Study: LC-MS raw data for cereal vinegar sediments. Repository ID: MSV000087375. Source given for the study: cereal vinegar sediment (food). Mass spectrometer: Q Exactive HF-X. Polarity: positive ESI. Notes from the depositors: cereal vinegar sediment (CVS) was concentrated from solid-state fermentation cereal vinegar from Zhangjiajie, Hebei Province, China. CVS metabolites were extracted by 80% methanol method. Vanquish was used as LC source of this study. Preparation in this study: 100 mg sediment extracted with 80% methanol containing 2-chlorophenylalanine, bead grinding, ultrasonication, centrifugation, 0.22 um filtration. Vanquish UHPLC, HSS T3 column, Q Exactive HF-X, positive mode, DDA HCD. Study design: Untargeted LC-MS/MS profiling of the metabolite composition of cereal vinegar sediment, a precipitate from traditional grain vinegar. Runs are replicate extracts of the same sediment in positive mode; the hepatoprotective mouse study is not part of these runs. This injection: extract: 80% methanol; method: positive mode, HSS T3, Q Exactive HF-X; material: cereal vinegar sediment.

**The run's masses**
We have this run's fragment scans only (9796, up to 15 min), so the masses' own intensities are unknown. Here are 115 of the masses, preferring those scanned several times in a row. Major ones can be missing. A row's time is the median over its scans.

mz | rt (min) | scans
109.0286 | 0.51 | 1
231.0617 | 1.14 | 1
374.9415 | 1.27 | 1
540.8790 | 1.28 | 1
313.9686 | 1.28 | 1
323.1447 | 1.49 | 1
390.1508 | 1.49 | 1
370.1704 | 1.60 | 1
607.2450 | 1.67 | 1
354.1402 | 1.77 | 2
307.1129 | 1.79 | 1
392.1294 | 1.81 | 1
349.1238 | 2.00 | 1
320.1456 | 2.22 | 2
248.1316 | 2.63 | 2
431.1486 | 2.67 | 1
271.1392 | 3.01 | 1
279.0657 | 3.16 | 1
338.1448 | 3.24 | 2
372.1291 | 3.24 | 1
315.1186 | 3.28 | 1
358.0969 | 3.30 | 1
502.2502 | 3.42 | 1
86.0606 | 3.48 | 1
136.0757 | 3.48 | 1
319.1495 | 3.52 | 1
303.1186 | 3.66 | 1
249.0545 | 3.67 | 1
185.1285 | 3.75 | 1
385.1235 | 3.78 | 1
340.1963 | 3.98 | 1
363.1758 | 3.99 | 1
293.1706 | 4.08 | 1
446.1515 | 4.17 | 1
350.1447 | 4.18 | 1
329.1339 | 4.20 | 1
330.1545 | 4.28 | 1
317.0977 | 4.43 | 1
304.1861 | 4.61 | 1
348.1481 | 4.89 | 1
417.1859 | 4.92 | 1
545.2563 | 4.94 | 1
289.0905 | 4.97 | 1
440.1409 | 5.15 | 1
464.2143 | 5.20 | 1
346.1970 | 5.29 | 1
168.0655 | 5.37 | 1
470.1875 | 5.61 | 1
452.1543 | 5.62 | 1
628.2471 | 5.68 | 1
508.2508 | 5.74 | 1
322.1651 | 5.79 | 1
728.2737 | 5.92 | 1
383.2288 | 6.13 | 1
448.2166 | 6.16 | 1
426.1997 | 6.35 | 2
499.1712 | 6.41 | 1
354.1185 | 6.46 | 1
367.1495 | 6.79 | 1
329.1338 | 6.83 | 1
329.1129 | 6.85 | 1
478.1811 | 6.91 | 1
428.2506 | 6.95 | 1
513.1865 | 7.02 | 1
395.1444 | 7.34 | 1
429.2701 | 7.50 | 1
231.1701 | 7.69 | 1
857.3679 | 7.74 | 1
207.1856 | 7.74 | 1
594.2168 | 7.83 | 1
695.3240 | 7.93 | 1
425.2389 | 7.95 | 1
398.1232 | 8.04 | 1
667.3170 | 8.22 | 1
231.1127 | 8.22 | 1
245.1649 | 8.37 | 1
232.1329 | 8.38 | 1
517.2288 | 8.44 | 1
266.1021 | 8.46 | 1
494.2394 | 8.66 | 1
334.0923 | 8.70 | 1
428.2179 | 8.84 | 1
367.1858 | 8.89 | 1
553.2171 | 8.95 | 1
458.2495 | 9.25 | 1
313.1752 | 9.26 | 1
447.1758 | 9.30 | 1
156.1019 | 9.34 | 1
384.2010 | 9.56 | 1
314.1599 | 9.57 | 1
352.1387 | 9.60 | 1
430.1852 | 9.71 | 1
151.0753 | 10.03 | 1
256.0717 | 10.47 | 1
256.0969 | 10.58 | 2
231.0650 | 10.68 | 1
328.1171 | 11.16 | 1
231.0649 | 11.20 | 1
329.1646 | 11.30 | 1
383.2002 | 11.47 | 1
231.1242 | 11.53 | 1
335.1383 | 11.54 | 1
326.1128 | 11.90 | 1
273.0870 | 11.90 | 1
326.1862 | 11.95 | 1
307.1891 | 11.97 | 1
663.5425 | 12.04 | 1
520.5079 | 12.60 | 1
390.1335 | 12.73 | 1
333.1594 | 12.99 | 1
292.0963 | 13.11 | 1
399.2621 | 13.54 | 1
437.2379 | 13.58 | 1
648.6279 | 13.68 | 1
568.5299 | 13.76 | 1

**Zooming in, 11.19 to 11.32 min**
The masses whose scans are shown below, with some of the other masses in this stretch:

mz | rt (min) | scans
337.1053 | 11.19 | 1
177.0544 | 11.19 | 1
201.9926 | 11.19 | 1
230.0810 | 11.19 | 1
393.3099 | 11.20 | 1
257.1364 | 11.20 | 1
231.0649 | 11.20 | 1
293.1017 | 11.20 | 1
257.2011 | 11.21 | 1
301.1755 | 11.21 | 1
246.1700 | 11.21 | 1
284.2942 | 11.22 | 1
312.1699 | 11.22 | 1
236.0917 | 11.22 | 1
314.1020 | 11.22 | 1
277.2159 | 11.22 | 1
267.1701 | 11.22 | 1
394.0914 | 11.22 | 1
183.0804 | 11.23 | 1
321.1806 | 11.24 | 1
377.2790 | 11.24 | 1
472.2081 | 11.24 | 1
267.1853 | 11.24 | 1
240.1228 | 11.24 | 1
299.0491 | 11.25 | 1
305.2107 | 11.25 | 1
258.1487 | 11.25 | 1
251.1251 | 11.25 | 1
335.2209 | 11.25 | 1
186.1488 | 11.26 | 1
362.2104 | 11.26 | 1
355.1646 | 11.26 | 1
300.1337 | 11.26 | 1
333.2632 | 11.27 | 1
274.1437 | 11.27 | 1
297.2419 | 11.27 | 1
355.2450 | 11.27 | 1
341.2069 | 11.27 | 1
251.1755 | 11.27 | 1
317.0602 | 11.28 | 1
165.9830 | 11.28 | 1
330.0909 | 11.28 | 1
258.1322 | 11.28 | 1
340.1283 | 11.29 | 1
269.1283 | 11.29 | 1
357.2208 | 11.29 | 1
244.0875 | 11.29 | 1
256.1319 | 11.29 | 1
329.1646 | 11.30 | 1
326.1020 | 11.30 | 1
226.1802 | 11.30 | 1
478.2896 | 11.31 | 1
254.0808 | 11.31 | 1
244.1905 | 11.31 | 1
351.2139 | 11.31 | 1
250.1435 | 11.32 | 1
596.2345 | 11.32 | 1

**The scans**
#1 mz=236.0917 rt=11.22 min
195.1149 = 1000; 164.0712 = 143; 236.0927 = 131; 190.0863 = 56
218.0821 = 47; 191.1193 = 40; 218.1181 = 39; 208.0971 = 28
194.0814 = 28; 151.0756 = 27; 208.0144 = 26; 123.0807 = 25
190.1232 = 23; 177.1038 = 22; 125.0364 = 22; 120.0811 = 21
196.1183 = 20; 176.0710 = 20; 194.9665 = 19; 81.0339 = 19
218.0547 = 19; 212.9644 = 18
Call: Ion formula probably C12H14NO4+. Another ion of the same compound would help confirm this. Some main peaks are unassigned, so the spectrum may be mixed.

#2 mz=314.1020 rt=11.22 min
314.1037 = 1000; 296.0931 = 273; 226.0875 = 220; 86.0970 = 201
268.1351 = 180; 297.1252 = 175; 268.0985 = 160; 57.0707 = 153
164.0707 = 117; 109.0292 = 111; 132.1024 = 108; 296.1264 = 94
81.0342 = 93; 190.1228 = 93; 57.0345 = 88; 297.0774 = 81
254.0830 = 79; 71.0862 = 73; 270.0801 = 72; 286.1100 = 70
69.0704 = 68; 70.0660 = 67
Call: Ion formula probably C17H16NO5+.
Peak assignments:
- 57.0345 C3H5O+
- 57.0707 C4H9+
- 69.0704 C5H9+
- 70.0660 C4H8N+
- 81.0342 C5H5O+
- 109.0292 C6H5O2+
- 164.0707 C9H10NO2+ (loss of C8H6O3)
- 226.0875 C14H12NO2+ (loss of C3H4O3)
- 254.0830 C15H12NO3+ (loss of C2H4O2)
- 268.0985 C16H14NO3+ (loss of CH2O2)
- 296.0931 C17H14NO4+ (loss of H2O)
- 297.0774 C17H13O5+ (loss of NH3)
- 314.1037 C17H16NO5+ precursor

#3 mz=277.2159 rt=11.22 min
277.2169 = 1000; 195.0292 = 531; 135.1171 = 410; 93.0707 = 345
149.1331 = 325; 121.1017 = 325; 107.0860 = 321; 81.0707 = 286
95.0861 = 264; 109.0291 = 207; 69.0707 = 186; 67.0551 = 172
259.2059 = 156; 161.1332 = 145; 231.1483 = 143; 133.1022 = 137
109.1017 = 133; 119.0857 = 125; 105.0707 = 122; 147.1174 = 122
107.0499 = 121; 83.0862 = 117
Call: Mass differences fit H2O to 259.2059. Fragments with one fitting formula: 161.1332 C12H17+, 149.1331 C11H17+, 147.1174 C11H15+, 135.1171 C10H15+, 133.1022 C10H13+, 121.1017 C9H13+, 119.0857 C9H11+, 109.1017 C8H13+, 109.0291 C6H5O2+, 107.0860 C8H11+, 107.0499 C7H7O+, 105.0707 C8H9+, 95.0861 C7H11+, 93.0707 C7H9+, 83.0862 C6H11+, 81.0707 C6H9+, 69.0707 C5H9+, 67.0551 C5H7+.

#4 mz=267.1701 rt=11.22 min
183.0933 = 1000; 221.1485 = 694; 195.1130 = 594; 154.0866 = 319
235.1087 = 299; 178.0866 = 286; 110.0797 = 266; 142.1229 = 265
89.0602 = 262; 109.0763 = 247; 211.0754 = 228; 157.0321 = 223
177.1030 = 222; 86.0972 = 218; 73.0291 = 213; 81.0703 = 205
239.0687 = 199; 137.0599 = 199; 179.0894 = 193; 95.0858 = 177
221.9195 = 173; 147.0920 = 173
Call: Fragments with one fitting formula: 154.0866 C8H12NO2+, 147.0920 C9H11N2+, 109.0763 C6H9N2+, 95.0858 C7H11+, 89.0602 C4H9O2+, 86.0972 C5H12N+, 81.0703 C6H9+, 73.0291 C3H5O2+. Possible markers: 89.0602 (polyethylene glycol unit), 86.0972 (leucine or isoleucine immonium).

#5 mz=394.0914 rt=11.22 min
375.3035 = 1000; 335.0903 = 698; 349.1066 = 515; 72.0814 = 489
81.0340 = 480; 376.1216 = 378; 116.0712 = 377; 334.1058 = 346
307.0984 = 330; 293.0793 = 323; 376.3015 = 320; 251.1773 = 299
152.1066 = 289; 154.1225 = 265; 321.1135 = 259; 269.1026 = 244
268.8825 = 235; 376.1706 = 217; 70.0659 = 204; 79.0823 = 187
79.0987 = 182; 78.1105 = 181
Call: Fragments with one fitting formula: 116.0712 C5H10NO2+, 81.0340 C5H5O+, 72.0814 C4H10N+, 70.0659 C4H8N+. Possible markers: 70.0659 (proline immonium).

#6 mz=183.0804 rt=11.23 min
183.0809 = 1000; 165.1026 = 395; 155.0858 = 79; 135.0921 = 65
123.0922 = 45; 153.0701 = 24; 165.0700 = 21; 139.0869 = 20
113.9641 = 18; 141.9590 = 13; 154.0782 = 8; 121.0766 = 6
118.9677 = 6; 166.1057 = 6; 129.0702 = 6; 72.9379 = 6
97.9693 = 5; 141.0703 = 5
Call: The ion is C13H11O+. May be an in-source fragment.

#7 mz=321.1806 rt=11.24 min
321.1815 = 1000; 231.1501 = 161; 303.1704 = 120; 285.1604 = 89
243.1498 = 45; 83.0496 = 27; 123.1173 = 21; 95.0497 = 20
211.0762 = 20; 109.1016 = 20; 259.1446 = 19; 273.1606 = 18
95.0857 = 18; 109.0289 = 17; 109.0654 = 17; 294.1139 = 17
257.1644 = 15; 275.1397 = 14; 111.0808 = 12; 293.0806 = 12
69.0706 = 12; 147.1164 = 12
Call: Ion formula probably C17H25N2O4+. The call may need more than this one scan.
Peak assignments:
- 69.0706 C5H9+
- 83.0496 C5H7O+
- 95.0497 C6H7O+
- 95.0857 C7H11+
- 109.0289 C6H5O2+
- 109.0654 C7H9O+
- 109.1016 C8H13+
- 111.0808 C7H11O+
- 123.1173 C9H15+ (loss of C8H10N2O4)
- 211.0762 C14H11O2+
- 231.1501 C14H19N2O+ (loss of C3H6O3)
- 243.1498 C15H19N2O+ (loss of C2H6O3)
- 259.1446 C15H19N2O2+ (loss of C2H6O2)
- 273.1606 C16H21N2O2+ (loss of CH4O2)
- 275.1397 C15H19N2O3+ (loss of C2H6O)
- 285.1604 C17H21N2O2+ (loss of 2 H2O)
- 321.1815 C17H25N2O4+ precursor

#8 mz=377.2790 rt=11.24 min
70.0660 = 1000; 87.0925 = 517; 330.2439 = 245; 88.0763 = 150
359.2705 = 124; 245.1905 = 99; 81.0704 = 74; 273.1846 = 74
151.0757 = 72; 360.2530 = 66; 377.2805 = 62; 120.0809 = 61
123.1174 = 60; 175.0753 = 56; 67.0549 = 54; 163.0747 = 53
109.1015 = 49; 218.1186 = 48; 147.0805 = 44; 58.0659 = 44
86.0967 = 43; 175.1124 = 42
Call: The ion is C22H37N2O3+.
Peak assignments:
- 58.0659 C3H8N+
- 67.0549 C5H7+
- 70.0660 C4H8N+
- 81.0704 C6H9+
- 86.0967 C5H12N+
- 87.0925 C4H11N2+
- 88.0763 C4H10NO+
- 109.1015 C8H13+
- 120.0809 C8H10N+
- 123.1174 C9H15+
- 147.0805 C10H11O+
- 151.0757 C9H11O2+
- 175.0753 C11H11O2+
- 175.1124 C12H15O+
- 218.1186 C13H16NO2+ (loss of C9H21NO)
- 245.1905 C17H25O+ (loss of C5H12N2O2)
- 330.2439 C21H32NO2+ (loss of CH5NO)
- 359.2705 C22H35N2O2+ (loss of H2O)
- 377.2805 C22H37N2O3+ precursor

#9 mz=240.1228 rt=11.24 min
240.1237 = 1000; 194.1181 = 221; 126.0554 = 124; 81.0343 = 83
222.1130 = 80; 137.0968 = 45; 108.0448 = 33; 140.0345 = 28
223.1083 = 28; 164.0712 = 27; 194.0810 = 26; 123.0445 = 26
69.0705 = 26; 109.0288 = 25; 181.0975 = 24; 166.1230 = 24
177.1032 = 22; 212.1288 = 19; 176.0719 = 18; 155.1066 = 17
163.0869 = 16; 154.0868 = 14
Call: The ion is C12H18NO4+.
Peak assignments:
- 69.0705 C5H9+ (loss of C7H9NO4)
- 81.0343 C5H5O+ (loss of C7H13NO3)
- 108.0448 C6H6NO+ (loss of C6H12O3)
- 109.0288 C6H5O2+ (loss of C6H13NO2)
- 123.0445 C7H7O2+ (loss of C5H11NO2)
- 126.0554 C6H8NO2+ (loss of C6H10O2)
- 137.0968 C9H13O+ (loss of C3H5NO3)
- 140.0345 C6H6NO3+ (loss of C6H12O)
- 154.0868 C8H12NO2+ (loss of C4H6O2)
- 155.1066 C9H15O2+ (loss of C3H3NO2)
- 164.0712 C9H10NO2+ (loss of C3H8O2)
- 166.1230 C10H16NO+ (loss of C2H2O3)
- 176.0719 C10H10NO2+
- 194.1181 C11H16NO2+ (loss of CH2O2)
- 212.1288 C11H18NO3+ (loss of CO)
- 222.1130 C12H16NO3+ (loss of H2O)
- 240.1237 C12H18NO4+ precursor

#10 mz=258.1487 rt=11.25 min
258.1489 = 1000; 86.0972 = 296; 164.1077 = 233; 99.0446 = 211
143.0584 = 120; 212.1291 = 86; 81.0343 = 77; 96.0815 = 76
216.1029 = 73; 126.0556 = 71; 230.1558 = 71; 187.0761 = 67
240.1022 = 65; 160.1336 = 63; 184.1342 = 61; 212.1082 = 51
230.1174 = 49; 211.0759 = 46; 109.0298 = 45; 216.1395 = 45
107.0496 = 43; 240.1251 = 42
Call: The ion is C16H20NO2+.
Peak assignments:
- 81.0343 C5H5O+ (loss of C11H15NO)
- 86.0972 C5H12N+ (loss of C11H8O2)
- 96.0815 C6H10N+ (loss of C10H10O2)
- 99.0446 C5H7O2+ (loss of C11H13N)
- 107.0496 C7H7O+ (loss of C9H13NO)
- 109.0298 C6H5O2+ (loss of C10H15N)
- 126.0556 C6H8NO2+ (loss of C10H12)
- 164.1077 C10H14NO+ (loss of C6H6O)
- 187.0761 C12H11O2+ (loss of C4H9N)
- 212.1082 C14H14NO+ (loss of C2H6O)
- 216.1029 C13H14NO2+ (loss of C3H6)
- 216.1395 C14H18NO+ (loss of C2H2O)
- 230.1558 C15H20NO+ (loss of CO)
- 258.1489 C16H20NO2+ precursor
Structure candidates for C16H19NO2 [M+H]+, most likely first:
- Medifoxamine, CN(C)CC(Oc1ccccc1)Oc1ccccc1 (0.12)
- N-(4-butylphenyl)-2-methylfuran-3-carboxamide, CCCCc1ccc(NC(=O)c2ccoc2C)cc1 (0.03)
- not listed (0.85)

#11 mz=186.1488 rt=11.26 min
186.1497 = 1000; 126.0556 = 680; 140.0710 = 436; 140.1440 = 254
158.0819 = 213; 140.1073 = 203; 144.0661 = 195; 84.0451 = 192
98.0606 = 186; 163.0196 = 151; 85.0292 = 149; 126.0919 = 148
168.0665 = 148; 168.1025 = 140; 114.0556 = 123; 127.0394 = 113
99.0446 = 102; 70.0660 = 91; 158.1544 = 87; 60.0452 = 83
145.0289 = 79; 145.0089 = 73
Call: Ion C10H20NO2+, likely [M+H]+ of C10H19NO2; structure open.

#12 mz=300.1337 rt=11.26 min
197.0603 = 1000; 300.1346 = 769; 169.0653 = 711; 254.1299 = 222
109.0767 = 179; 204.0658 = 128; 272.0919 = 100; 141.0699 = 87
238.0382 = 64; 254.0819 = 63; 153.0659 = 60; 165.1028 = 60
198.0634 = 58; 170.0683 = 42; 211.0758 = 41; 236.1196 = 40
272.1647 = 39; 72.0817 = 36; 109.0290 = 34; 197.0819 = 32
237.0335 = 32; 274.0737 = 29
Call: C16H18N3O3+ fits the precursor's mass; [M+H]+ of C16H17N3O3. Structure not assigned.
Peak assignments:
- 109.0767 C6H9N2+ (loss of C10H9NO3)
- 141.0699 C11H9+ (loss of C5H9N3O3)
- 153.0659 C7H9N2O2+ (loss of C9H9NO)
- 165.1028 C9H13N2O+ (loss of C7H5NO2)
- 169.0653 C12H9O+ (loss of C4H9N3O2)
- 197.0603 C13H9O2+ (loss of C3H9N3O)
- 204.0658 C11H10NO3+ (loss of C5H8N2)
- 211.0758 C14H11O2+ (loss of C2H7N3O)
- 254.0819 C15H12NO3+ (loss of CH6N2)
- 254.1299 C15H16N3O+ (loss of CH2O2)
- 300.1346 C16H18N3O3+ precursor

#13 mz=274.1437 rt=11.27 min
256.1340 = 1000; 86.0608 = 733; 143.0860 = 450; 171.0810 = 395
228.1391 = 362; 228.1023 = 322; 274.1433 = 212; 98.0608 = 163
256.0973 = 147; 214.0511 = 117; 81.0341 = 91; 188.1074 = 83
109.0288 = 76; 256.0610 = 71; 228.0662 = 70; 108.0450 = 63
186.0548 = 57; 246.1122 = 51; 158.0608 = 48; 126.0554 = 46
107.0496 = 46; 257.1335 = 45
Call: The ion is C16H20NO3+.
Peak assignments:
- 81.0341 C5H5O+ (loss of C11H15NO2)
- 86.0608 C4H8NO+ (loss of C12H12O2)
- 98.0608 C5H8NO+ (loss of C11H12O2)
- 107.0496 C7H7O+ (loss of C9H13NO2)
- 108.0450 C6H6NO+ (loss of C10H14O2)
- 109.0288 C6H5O2+ (loss of C10H15NO)
- 126.0554 C6H8NO2+ (loss of C10H12O)
- 143.0860 C11H11+ (loss of C5H9NO3)
- 158.0608 C10H8NO+ (loss of C6H12O2)
- 171.0810 C12H11O+ (loss of C4H9NO2)
- 186.0548 C11H8NO2+ (loss of C5H12O)
- 188.1074 C12H14NO+ (loss of C4H6O2)
- 228.1023 C14H14NO2+ (loss of C2H6O)
- 228.1391 C15H18NO+ (loss of CH2O2)
- 256.1340 C16H18NO2+ (loss of H2O)
- 274.1433 C16H20NO3+ precursor

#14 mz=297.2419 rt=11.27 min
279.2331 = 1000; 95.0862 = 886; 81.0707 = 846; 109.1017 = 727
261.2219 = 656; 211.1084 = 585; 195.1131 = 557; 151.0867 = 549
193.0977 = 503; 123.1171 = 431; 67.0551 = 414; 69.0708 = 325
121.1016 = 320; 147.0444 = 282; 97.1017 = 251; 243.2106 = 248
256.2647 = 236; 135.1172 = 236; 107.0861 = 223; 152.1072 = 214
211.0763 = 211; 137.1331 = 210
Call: The ion is best explained as C18H33O3+.
Peak assignments:
- 67.0551 C5H7+
- 69.0708 C5H9+
- 81.0707 C6H9+
- 95.0862 C7H11+
- 97.1017 C7H13+
- 107.0861 C8H11+ (loss of C10H22O3)
- 109.1017 C8H13+ (loss of C10H20O3)
- 121.1016 C9H13+ (loss of C9H20O3)
- 123.1171 C9H15+ (loss of C9H18O3)
- 135.1172 C10H15+ (loss of C8H18O3)
- 137.1331 C10H17+ (loss of C8H16O3)
- 261.2219 C18H29O+ (loss of 2 H2O)
- 279.2331 C18H31O2+ (loss of H2O)

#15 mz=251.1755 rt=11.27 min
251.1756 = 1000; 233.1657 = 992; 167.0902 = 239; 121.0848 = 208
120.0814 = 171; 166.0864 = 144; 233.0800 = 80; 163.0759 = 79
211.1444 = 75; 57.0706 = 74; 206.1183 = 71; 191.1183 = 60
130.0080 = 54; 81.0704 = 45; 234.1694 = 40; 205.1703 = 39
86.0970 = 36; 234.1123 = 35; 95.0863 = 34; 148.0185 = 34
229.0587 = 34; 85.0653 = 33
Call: The ion is C14H23N2O2+.
Peak assignments:
- 57.0706 C4H9+ (loss of C10H14N2O2)
- 81.0704 C6H9+ (loss of C8H14N2O2)
- 120.0814 C8H10N+ (loss of C6H13NO2)
- 163.0759 C10H11O2+ (loss of C4H12N2)
- 166.0864 C9H12NO2+ (loss of C5H11N)
- 191.1183 C11H15N2O+ (loss of C3H8O)
- 206.1183 C12H16NO2+ (loss of C2H7N)
- 211.1444 C11H19N2O2+ (loss of C3H4)
- 233.1657 C14H21N2O+ (loss of H2O)
- 251.1756 C14H23N2O2+ precursor

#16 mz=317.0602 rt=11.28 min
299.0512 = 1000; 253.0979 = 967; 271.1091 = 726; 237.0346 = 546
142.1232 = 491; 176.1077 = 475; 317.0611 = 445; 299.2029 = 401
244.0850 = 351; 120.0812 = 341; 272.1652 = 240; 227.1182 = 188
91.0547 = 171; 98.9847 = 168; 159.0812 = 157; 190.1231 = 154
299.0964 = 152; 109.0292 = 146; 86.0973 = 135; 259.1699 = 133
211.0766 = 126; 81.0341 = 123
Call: Mass differences fit H2O to 299.0512. Fragments with one fitting formula: 120.0812 C8H10N+, 109.0292 C6H5O2+, 91.0547 C7H7+, 86.0973 C5H12N+, 81.0341 C5H5O+. Possible markers: 120.0812 (phenylalanine immonium), 91.0547 (benzyl or tropylium).

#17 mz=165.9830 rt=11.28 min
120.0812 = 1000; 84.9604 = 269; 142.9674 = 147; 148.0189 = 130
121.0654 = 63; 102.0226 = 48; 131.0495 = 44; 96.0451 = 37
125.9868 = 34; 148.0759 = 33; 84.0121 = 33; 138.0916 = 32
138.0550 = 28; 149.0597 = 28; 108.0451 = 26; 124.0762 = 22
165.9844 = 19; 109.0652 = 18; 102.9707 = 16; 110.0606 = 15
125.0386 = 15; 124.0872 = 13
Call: Unknown.

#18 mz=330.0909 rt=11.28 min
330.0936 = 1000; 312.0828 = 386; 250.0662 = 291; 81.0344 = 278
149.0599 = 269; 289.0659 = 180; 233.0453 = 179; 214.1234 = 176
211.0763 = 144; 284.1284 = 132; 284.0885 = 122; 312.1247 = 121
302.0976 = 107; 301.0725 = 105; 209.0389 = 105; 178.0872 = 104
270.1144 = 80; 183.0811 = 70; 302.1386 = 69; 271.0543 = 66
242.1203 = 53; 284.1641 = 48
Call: Likely calcium adduct ion: CaC12H22N2O4S+.

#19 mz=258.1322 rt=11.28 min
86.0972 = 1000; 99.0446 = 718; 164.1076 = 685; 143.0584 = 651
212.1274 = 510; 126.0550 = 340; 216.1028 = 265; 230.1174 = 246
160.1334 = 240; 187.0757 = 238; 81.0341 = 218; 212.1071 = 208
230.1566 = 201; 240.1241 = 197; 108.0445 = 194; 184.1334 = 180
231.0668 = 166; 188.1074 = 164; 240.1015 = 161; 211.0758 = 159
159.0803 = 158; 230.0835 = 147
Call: Ion formula probably C12H20NO5+.
Peak assignments:
- 81.0341 C5H5O+ (loss of C7H15NO4)
- 86.0972 C5H12N+ (loss of C7H8O5)
- 99.0446 C5H7O2+ (loss of C7H13NO3)
- 108.0445 C6H6NO+ (loss of C6H14O4)
- 126.0550 C6H8NO2+ (loss of C6H12O3)
- 159.0803 C11H11O+
- 160.1334 C8H18NO2+ (loss of C4H2O3)
- 164.1076 C10H14NO+ (loss of C2H6O4)
- 184.1334 C10H18NO2+ (loss of C2H2O3)
- 187.0757 C12H11O2+
- 240.1241 C12H18NO4+ (loss of H2O)

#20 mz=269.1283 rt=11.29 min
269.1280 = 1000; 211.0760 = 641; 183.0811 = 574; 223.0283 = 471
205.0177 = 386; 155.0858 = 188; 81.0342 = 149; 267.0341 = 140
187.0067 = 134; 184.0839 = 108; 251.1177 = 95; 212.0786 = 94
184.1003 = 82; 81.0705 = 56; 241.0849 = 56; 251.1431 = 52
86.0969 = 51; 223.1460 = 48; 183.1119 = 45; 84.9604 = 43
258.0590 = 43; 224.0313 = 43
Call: Fragments with one fitting formula: 155.0858 C12H11+, 86.0969 C5H12N+, 81.0705 C6H9+, 81.0342 C5H5O+.

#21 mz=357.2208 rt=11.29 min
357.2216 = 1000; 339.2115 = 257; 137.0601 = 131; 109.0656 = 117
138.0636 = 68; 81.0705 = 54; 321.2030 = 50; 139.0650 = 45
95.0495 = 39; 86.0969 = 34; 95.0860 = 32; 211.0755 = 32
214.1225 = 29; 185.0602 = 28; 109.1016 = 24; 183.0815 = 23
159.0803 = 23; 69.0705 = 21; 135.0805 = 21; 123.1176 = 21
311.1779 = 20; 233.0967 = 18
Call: Mass differences fit H2O to 339.2115. Tentative formulas, best first: C18H33N2O3S+, score 0.63. The first would be C18H32N2O3S as [M+H]+. Assuming C18H33N2O3S+: assigned ions: 339.2115 C18H31N2O2S+, 233.0967 C9H17N2O3S+, 185.0602 C12H9O2+, 159.0803 C11H11O+, 137.0601 C8H9O2+, 135.0805 C9H11O+, 123.1176 C9H15+, 109.1016 C8H13+, 109.0656 C7H9O+, 95.0860 C7H11+, 95.0495 C6H7O+, 86.0969 C5H12N+, 81.0705 C6H9+, 69.0705 C5H9+.

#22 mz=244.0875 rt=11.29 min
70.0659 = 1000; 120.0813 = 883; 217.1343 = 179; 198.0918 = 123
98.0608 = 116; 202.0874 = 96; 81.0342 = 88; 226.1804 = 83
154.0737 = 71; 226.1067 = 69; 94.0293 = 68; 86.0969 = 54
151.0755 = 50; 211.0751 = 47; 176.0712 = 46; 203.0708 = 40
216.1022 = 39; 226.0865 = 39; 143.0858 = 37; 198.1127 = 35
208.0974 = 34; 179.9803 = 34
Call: Fragments with one fitting formula: 70.0659 C4H8N+. Possible markers: 70.0659 (proline immonium).

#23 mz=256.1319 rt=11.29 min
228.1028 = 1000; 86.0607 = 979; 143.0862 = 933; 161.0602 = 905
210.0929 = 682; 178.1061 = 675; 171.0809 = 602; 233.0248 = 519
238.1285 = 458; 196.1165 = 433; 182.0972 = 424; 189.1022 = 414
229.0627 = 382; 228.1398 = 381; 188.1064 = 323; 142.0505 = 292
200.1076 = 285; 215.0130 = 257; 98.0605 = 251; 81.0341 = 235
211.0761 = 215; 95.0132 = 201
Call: Ion formula probably C14H19NNaO2+. Another ion of the same compound would help confirm this.

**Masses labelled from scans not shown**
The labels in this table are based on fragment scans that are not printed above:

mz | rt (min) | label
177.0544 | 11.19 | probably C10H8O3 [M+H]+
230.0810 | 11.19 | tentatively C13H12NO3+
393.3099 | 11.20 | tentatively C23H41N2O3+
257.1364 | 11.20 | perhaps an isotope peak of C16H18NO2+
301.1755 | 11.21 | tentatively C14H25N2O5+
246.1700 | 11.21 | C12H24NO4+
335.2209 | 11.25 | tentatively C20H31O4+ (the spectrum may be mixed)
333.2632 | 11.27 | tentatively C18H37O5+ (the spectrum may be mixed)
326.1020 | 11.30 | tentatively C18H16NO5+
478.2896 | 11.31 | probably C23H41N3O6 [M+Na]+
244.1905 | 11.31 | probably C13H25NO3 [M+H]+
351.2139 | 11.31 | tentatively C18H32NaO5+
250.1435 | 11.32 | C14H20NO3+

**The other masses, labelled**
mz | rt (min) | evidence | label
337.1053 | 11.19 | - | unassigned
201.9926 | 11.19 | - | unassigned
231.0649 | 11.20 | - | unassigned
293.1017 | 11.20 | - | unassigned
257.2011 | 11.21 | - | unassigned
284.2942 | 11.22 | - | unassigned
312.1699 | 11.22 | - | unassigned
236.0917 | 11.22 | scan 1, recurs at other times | tentatively C12H14NO4+ (the spectrum may be mixed) (perhaps background, or a peak's tail)
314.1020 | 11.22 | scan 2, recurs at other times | tentatively C17H16NO5+ (perhaps background, or a peak's tail)
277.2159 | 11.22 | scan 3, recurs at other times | unassigned (perhaps background, or a peak's tail)
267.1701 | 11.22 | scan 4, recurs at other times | unassigned (perhaps background, or a peak's tail)
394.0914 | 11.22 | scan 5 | unassigned
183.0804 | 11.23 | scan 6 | probably C13H11O+
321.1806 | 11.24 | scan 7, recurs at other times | tentatively C17H25N2O4+ (perhaps background, or a peak's tail)
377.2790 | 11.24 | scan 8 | C22H37N2O3+
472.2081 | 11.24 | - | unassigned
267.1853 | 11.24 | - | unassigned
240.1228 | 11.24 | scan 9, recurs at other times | C12H18NO4+ (perhaps background, or a peak's tail)
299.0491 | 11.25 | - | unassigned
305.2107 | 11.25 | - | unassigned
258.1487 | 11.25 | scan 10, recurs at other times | C16H20NO2+ (perhaps background, or a peak's tail)
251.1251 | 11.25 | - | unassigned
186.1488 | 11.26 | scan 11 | probably C10H19NO2 [M+H]+
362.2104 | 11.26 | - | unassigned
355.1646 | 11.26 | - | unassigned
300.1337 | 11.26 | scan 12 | probably C16H17N3O3 [M+H]+
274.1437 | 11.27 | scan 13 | C16H20NO3+
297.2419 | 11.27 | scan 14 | C18H33O3+
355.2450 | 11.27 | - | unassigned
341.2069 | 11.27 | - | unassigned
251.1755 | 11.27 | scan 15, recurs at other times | C14H23N2O2+ (perhaps background, or a peak's tail)
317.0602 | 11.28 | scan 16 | unassigned
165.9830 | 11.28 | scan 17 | unassigned
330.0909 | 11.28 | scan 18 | probably a calcium adduct ion
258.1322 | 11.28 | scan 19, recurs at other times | tentatively C12H20NO5+ (perhaps background, or a peak's tail)
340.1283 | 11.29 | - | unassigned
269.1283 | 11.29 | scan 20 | unassigned
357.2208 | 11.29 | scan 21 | unassigned
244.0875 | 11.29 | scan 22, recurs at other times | unassigned (perhaps background, or a peak's tail)
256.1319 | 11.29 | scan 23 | tentatively C14H19NNaO2+
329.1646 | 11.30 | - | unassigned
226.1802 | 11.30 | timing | probably [M+H-H2O]+ of the molecule that gives 244.1905 (C13H25NO3)
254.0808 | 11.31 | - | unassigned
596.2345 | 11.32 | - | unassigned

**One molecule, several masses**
- At 11.31 min, 2 masses probably come from one molecule, C13H25NO3: 244.1905 [M+H]+ and 226.1802 [M+H-H2O]+.